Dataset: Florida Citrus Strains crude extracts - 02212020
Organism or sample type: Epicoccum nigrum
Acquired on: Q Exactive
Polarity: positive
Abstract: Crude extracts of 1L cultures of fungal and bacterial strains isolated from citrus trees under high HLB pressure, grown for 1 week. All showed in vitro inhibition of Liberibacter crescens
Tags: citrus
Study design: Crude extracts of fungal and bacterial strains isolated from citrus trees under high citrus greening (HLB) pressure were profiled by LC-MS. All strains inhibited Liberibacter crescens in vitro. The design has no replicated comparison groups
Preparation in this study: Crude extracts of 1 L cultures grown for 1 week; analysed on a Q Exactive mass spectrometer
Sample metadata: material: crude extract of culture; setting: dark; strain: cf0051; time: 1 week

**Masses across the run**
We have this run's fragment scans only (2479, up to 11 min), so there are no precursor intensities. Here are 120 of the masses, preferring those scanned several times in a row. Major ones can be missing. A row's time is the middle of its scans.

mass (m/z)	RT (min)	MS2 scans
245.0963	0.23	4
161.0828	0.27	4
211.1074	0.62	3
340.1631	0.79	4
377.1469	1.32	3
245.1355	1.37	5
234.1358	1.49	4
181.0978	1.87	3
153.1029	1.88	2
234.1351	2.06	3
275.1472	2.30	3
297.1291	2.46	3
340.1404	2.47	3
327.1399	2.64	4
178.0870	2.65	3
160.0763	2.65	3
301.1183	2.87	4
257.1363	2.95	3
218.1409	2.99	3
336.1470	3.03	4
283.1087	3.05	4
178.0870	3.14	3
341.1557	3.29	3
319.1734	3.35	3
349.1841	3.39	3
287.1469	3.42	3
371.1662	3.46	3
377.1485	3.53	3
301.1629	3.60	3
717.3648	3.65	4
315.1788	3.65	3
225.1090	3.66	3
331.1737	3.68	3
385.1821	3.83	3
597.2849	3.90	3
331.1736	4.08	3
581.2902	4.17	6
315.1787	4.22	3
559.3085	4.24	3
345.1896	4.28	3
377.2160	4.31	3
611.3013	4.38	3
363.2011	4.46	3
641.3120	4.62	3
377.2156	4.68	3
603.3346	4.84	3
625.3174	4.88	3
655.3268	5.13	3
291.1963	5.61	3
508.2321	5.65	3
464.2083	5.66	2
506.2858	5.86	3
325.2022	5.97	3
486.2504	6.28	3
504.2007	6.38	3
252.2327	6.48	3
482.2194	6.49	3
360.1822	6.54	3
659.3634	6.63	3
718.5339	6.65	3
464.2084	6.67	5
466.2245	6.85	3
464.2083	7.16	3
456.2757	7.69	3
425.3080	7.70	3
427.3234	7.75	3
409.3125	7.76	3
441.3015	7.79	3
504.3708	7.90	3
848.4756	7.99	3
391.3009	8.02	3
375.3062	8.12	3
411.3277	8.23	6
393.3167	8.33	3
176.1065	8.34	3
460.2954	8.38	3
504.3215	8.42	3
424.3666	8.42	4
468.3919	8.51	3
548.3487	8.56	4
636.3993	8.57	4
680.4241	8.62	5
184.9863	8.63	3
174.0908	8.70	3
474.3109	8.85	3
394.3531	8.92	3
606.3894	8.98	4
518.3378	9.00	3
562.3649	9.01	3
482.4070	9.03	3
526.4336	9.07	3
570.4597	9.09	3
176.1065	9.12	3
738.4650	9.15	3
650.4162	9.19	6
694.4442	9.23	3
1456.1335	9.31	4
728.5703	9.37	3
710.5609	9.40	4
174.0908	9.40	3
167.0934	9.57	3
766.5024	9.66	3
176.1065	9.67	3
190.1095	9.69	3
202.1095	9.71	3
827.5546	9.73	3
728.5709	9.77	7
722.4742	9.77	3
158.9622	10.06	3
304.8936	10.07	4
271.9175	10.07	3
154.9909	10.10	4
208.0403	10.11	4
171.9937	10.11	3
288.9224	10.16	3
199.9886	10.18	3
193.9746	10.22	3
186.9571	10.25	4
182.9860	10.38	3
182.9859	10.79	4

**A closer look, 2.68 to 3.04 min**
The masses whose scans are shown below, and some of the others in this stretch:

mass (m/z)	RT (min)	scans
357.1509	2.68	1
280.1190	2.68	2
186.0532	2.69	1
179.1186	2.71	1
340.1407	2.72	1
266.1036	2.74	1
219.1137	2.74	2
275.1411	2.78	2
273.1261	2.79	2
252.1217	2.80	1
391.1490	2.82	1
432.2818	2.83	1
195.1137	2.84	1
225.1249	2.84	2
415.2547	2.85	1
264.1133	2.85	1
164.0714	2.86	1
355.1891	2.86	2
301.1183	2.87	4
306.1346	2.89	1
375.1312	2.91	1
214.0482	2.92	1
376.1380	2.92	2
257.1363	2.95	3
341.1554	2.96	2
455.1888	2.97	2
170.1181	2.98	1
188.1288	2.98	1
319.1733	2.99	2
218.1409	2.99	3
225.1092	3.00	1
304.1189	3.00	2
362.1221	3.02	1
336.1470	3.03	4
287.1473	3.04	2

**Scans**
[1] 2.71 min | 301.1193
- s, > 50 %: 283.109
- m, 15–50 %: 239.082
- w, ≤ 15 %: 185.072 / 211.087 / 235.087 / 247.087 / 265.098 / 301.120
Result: Tentatively 3,4,5-trihydroxy-1-(9H-pyrido[3,4-b]indol-1-yl)pentan-1-one, O=C(CC(O)C(O)CO)c1nccc2c1[nH]c1ccccc12 (C16H16N2O4, [M+H]+). Confidence 0.64. Class: Harmala alkaloids.
Peaks:
185.072 C11H9N2O+
211.087 C13H11N2O+ (C3H6O3 lost)
235.087 C15H11N2O+
239.082 C14H11N2O2+ (C2H6O2 lost)
247.087 C16H11N2O+ (3 H2O lost)
265.098 C16H13N2O2+ (2 H2O lost)
283.109 C16H15N2O3+ (H2O lost)
301.120 C16H17N2O4+ precursor
Structure candidates for C16H16N2O4 [M+H]+, most likely first:
3,4,5-trihydroxy-1-(9H-pyrido[3,4-b]indol-1-yl)pentan-1-one, O=C(CC(O)C(O)CO)c1nccc2c1[nH]c1ccccc12, p=0.64
3,4,5-trihydroxy-2-(9H-pyrido[3,4-b]indol-1-yl)pentanal, O=CC(c1nccc2c1[nH]c1ccccc12)C(O)C(O)CO, p=0.03
other, p=0.33

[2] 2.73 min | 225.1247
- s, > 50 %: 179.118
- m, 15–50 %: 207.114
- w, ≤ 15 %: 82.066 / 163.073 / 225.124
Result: C11H17N2O3+; most likely C11H16N2O3 as [M+H]+. No structure assigned. Confidence 0.87.
Peaks:
82.066 C5H8N+
179.118 C10H15N2O+ (CH2O2 lost)
207.114 C11H15N2O2+ (H2O lost)
225.124 C11H17N2O3+ precursor
Structure candidates for C11H16N2O3 [M+H]+, most likely first:
O=C1C2CCCN2C(=O)C2(O)CCCCN12 (in silico), p=0.06
O=C1C2CCCCN2C(=O)C2(O)CCCN12 (in silico), p=0.06
other, p=0.88

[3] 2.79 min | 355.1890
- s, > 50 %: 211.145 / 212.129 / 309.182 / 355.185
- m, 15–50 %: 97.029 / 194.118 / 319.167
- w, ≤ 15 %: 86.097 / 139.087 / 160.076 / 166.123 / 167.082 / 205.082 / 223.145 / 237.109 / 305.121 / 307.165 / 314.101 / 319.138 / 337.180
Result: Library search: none. Formula candidates: C17H27N2O6+ 0.68. If right, neutral C17H26N2O6, [M+H]+. Under C17H27N2O6+: fragments: 319.167 C17H23N2O4+, 309.182 C16H25N2O4+, 237.109 C8H17N2O6+, 223.145 C12H19N2O2+, 212.129 C11H18NO3+, 211.145 C11H19N2O2+, 205.082 C7H13N2O5+, 194.118 C11H16NO2+, 167.082 C8H11N2O2+, 166.123 C10H16NO+, 160.076 C10H10NO+, 139.087 C7H11N2O+, 97.029 C5H5O2+, 86.097 C5H12N+. Mass differences fit H2O to 337.180, 2 H2O to 319.167.

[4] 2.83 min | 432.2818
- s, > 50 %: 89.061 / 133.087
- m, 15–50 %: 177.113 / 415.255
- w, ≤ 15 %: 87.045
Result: [M+NH4]+ of C18H38O10, probably Nonaethylene glycol, OCCOCCOCCOCCOCCOCCOCCOCCOCCO. Confidence 0.88.
Peaks:
87.045 C4H7O2+
89.061 C4H9O2+ from *CCOCCO
133.087 C6H13O3+ from *CCOCCOCCO
177.113 C8H17O4+ from *CCOCCOCCOCCO
415.255 C18H39O10+ (NH3 lost)
Structure candidates for C18H38O10 [M+NH4]+, most likely first:
Nonaethylene glycol, OCCOCCOCCOCCOCCOCCOCCOCCOCCO, p=0.88
other, p=0.12

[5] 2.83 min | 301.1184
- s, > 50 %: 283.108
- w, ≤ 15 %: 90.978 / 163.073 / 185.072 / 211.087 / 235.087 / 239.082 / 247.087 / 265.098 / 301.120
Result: Tentatively 3,4,5-trihydroxy-1-(9H-pyrido[3,4-b]indol-1-yl)pentan-1-one, O=C(CC(O)C(O)CO)c1nccc2c1[nH]c1ccccc12 (C16H16N2O4, [M+H]+). Confidence 0.64.
Peaks:
163.073 C5H11N2O4+
185.072 C11H9N2O+
211.087 C13H11N2O+ (C3H6O3 lost)
235.087 C15H11N2O+
239.082 C14H11N2O2+ (C2H6O2 lost)
247.087 C16H11N2O+ (3 H2O lost)
265.098 C16H13N2O2+ (2 H2O lost)
283.108 C16H15N2O3+ (H2O lost)
301.120 C16H17N2O4+ precursor
Structure candidates for C16H16N2O4 [M+H]+, most likely first:
3,4,5-trihydroxy-1-(9H-pyrido[3,4-b]indol-1-yl)pentan-1-one, O=C(CC(O)C(O)CO)c1nccc2c1[nH]c1ccccc12, p=0.64
3,4,5-trihydroxy-2-(9H-pyrido[3,4-b]indol-1-yl)pentanal, O=CC(c1nccc2c1[nH]c1ccccc12)C(O)C(O)CO, p=0.03
other, p=0.33

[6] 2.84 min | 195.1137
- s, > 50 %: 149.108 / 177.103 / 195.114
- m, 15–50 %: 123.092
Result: Composition C10H15N2O2+; not identified further. Confidence 0.99.
Peaks:
123.092 C7H11N2+ (C3H4O2 lost)
149.108 C9H13N2+ (CH2O2 lost)
177.103 C10H13N2O+ (H2O lost)
195.114 C10H15N2O2+ precursor
Structure candidates for C10H14N2O2 [M+H]+, most likely first:
3-ethyl-4-(1H-imidazol-5-ylmethyl)oxolan-2-one, CCC1C(=O)OCC1Cc1cnc[nH]1, p=0.11
Laccarin, CC(O)=C1C(O)=NC2C1=NCCC2C, p=0.07
3-(4,5,6,7-tetrahydro-1H-benzimidazol-2-yl)propanoic acid, O=C(O)CCc1nc2c([nH]1)CCCC2, p=0.04
other, p=0.78

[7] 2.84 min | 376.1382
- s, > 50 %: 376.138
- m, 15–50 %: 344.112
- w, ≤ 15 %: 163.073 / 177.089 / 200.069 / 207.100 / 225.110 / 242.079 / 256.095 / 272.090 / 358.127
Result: Tentative composition C17H23NNaO7+. Confidence 0.67.
Peaks:
163.073 C8H12NaO2+
177.089 C9H14NaO2+
200.069 C10H11NNaO2+
207.100 C10H16NaO3+
225.110 C10H18NaO4+
242.079 C12H13NNaO3+
256.095 C13H15NNaO3+
272.090 C13H15NNaO4+
344.112 C16H19NNaO6+ (CH4O lost)
358.127 C17H21NNaO6+ (H2O lost)
376.138 C17H23NNaO7+ precursor

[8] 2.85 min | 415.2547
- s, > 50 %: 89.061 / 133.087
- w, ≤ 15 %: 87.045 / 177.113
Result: Elutes with scan 4, and the two masses fit one molecule, C18H38O10, as [M+NH4]+ there and [M+H]+ here. [M+H]+ of C18H38O10. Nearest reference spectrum Nonaethylene glycol, OCCOCCOCCOCCOCCOCCOCCOCCOCCO; the fit is partial, so an isomer is as likely.
Peaks:
87.045 C4H7O2+
89.061 C4H9O2+
133.087 C6H13O3+
177.113 C8H17O4+

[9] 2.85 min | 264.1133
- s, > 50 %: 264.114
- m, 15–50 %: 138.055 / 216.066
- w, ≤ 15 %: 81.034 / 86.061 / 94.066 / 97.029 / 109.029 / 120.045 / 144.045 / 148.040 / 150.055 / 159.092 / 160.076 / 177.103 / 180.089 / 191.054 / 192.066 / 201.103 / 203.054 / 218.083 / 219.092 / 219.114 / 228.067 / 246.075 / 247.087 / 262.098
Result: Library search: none. Formula: undetermined. Mass differences fit NH3 to 247.087, CH3NO to 219.092. By mass alone: 159.092 C10H11N2+, 97.029 C5H5O2+, 94.066 C6H8N+, 86.061 C4H8NO+, 81.034 C5H5O+.

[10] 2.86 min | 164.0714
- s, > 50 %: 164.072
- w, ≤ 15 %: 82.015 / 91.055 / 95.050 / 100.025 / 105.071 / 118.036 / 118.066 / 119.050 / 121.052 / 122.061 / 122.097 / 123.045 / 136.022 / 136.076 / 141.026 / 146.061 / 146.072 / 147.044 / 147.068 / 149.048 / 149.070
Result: C9H10NO2+; most likely C9H9NO2 as [M+H]+. No structure assigned. Confidence 0.83.
Peaks:
91.055 C7H7+ (C2H3NO2 lost)
95.050 C6H7O+ (C3H3NO lost)
105.071 C8H9+ (CHNO2 lost)
118.066 C8H8N+ (CH2O2 lost)
119.050 C8H7O+ (CH3NO lost)
122.061 C7H8NO+ (C2H2O lost)
123.045 C7H7O2+ (C2H3N lost)
136.076 C8H10NO+ (CO lost)
146.061 C9H8NO+ (H2O lost)
147.044 C9H7O2+ (NH3 lost)
164.072 C9H10NO2+ precursor

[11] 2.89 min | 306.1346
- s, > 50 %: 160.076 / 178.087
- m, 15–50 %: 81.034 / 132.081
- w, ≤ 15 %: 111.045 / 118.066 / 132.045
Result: C16H20NO5+; most likely C16H19NO5 as [M+H]+. No structure assigned. Confidence 0.89.
Peaks:
81.034 C5H5O+
111.045 C6H7O2+
118.066 C8H8N+
132.045 C8H6NO+
132.081 C9H10N+
160.076 C10H10NO+
178.087 C10H12NO2+

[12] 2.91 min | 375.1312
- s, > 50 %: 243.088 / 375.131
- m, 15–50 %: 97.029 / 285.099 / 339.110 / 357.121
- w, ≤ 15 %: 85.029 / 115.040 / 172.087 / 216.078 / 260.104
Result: C17H19N4O6+; most likely C17H18N4O6 as [M+H]+. No structure assigned. Confidence 0.99.
Peaks:
85.029 C4H5O2+
97.029 C5H5O2+
115.040 C5H7O3+
172.087 C10H10N3+
216.078 C11H10N3O2+
243.088 C12H11N4O2+
260.104 C13H14N3O3+
285.099 C14H13N4O3+ (C3H6O3 lost)
339.110 C17H15N4O4+ (2 H2O lost)
357.121 C17H17N4O5+ (H2O lost)
375.131 C17H19N4O6+ precursor

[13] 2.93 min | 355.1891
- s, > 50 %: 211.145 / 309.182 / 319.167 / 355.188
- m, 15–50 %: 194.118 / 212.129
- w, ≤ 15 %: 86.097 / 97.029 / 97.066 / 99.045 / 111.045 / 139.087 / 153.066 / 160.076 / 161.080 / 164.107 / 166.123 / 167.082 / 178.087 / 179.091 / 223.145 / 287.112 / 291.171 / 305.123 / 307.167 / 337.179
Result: C17H27N2O6+; most likely C17H26N2O6 as [M+H]+. No structure assigned. Confidence 0.83.
Peaks:
86.097 C5H12N+
97.029 C5H5O2+
97.066 C6H9O+
99.045 C5H7O2+
111.045 C6H7O2+
139.087 C7H11N2O+
153.066 C7H9N2O2+
160.076 C10H10NO+
164.107 C10H14NO+
166.123 C10H16NO+
167.082 C8H11N2O2+
178.087 C10H12NO2+
194.118 C11H16NO2+
211.145 C11H19N2O2+
212.129 C11H18NO3+
223.145 C12H19N2O2+
291.171 C16H23N2O3+ (CH2O2 + H2O lost)
307.167 C16H23N2O4+ (CH4O2 lost)
309.182 C16H25N2O4+ (CH2O2 lost)
319.167 C17H23N2O4+ (2 H2O lost)
337.179 C17H25N2O5+ (H2O lost)
355.188 C17H27N2O6+ precursor
Structure candidates for C17H26N2O6 [M+H]+, most likely first:
CC(C)CC1C(=O)N2CCCC2C2(O)OC(C(=O)O)(C(C)C)C(=O)N12, p=0.27
other, p=0.73

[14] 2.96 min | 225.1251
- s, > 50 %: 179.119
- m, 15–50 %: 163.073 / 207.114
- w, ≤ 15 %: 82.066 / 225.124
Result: C11H17N2O3+; most likely C11H16N2O3 as [M+H]+. No structure assigned. Confidence 0.88.
Peaks:
82.066 C5H8N+
179.119 C10H15N2O+ (CH2O2 lost)
207.114 C11H15N2O2+ (H2O lost)
225.124 C11H17N2O3+ precursor
Structure candidates for C11H16N2O3 [M+H]+, most likely first:
O=C1C2CCCN2C(=O)C2(O)CCCCN12 (in silico), p=0.06
O=C1C2CCCCN2C(=O)C2(O)CCCN12 (in silico), p=0.06
other, p=0.88

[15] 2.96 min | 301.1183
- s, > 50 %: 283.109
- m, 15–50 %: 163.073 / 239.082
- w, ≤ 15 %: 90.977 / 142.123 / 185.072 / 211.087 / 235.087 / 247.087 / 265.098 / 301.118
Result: Tentatively 3,4,5-trihydroxy-1-(9H-pyrido[3,4-b]indol-1-yl)pentan-1-one, O=C(CC(O)C(O)CO)c1nccc2c1[nH]c1ccccc12 (C16H16N2O4, [M+H]+). Confidence 0.62.
Peaks:
163.073 C5H11N2O4+
185.072 C11H9N2O+
211.087 C13H11N2O+ (C3H6O3 lost)
235.087 C15H11N2O+
239.082 C14H11N2O2+ (C2H6O2 lost)
247.087 C16H11N2O+ (3 H2O lost)
265.098 C16H13N2O2+ (2 H2O lost)
283.109 C16H15N2O3+ (H2O lost)
301.118 C16H17N2O4+ precursor
Structure candidates for C16H16N2O4 [M+H]+, most likely first:
3,4,5-trihydroxy-1-(9H-pyrido[3,4-b]indol-1-yl)pentan-1-one, O=C(CC(O)C(O)CO)c1nccc2c1[nH]c1ccccc12, p=0.62
3,4,5-trihydroxy-2-(9H-pyrido[3,4-b]indol-1-yl)pentanal, O=CC(c1nccc2c1[nH]c1ccccc12)C(O)C(O)CO, p=0.03
other, p=0.35

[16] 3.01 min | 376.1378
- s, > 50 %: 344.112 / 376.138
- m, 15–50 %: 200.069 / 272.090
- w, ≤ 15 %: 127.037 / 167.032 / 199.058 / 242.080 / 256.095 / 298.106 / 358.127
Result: Tentative composition C17H23NNaO7+. Confidence 0.67.
Peaks:
127.037 C4H8NaO3+
167.032 C6H8NaO4+
199.058 C7H12NaO5+
200.069 C10H11NNaO2+
242.080 C12H13NNaO3+
256.095 C13H15NNaO3+
272.090 C13H15NNaO4+
298.106 C15H17NNaO4+ (C2H6O3 lost)
344.112 C16H19NNaO6+ (CH4O lost)
358.127 C17H21NNaO6+ (H2O lost)
376.138 C17H23NNaO7+ precursor

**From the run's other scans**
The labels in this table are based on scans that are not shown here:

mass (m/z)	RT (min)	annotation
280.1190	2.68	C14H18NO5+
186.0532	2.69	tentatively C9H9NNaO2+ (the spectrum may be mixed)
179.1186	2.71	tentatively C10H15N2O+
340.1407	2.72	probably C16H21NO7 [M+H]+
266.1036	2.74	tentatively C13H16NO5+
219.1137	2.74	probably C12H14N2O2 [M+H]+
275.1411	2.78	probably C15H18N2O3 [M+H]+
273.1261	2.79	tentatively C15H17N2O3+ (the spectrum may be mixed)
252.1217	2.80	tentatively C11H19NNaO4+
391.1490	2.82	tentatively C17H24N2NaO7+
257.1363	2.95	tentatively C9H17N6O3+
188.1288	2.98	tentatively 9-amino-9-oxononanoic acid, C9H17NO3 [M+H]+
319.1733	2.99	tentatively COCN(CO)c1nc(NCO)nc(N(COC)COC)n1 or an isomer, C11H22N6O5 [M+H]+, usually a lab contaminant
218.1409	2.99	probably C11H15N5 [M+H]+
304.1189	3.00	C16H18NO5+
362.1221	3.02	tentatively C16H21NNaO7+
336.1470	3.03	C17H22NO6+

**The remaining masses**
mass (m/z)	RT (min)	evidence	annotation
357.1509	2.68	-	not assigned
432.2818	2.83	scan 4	likely Nonaethylene glycol, C18H38O10 [M+NH4]+, usually a lab contaminant
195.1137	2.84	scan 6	C10H15N2O2+
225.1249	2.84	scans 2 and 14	probably C11H16N2O3 [M+H]+
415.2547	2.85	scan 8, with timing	probably [M+H]+ of the molecule that gives 432.2818 (likely Nonaethylene glycol), usually a lab contaminant
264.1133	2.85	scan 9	not assigned
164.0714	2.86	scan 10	probably C9H9NO2 [M+H]+
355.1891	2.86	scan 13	probably C17H26N2O6 [M+H]+
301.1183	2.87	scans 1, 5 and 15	tentatively 3,4,5-trihydroxy-1-(9H-pyrido[3,4-b]indol-1-yl)pentan-1-one, C16H16N2O4 [M+H]+
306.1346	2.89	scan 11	probably C16H19NO5 [M+H]+
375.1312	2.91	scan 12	probably C17H18N4O6 [M+H]+
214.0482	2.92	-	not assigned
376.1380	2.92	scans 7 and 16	tentatively C17H23NNaO7+
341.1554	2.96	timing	probably [M+Na]+ of the molecule that gives 319.1733 (tentatively COCN(CO)c1nc(NCO)nc(N(COC)COC)n1 or an isomer), usually a lab contaminant
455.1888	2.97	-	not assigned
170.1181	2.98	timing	probably [M+H-H2O]+ of the molecule that gives 188.1288 (tentatively 9-amino-9-oxononanoic acid)
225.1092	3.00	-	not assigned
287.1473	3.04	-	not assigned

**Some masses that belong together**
- At 2.83 min, 2 masses probably come from one molecule, likely Nonaethylene glycol (C18H38O10), usually a lab contaminant: 432.2818 [M+NH4]+ and 415.2547 [M+H]+.
- At 2.98 min, 2 masses probably come from one molecule, tentatively 9-amino-9-oxononanoic acid (C9H17NO3): 188.1288 [M+H]+ and 170.1181 [M+H-H2O]+.
- At 2.99 min, 2 masses probably come from one molecule, tentatively COCN(CO)c1nc(NCO)nc(N(COC)COC)n1 or an isomer (C11H22N6O5), usually a lab contaminant: 319.1733 [M+H]+ and 341.1554 [M+Na]+.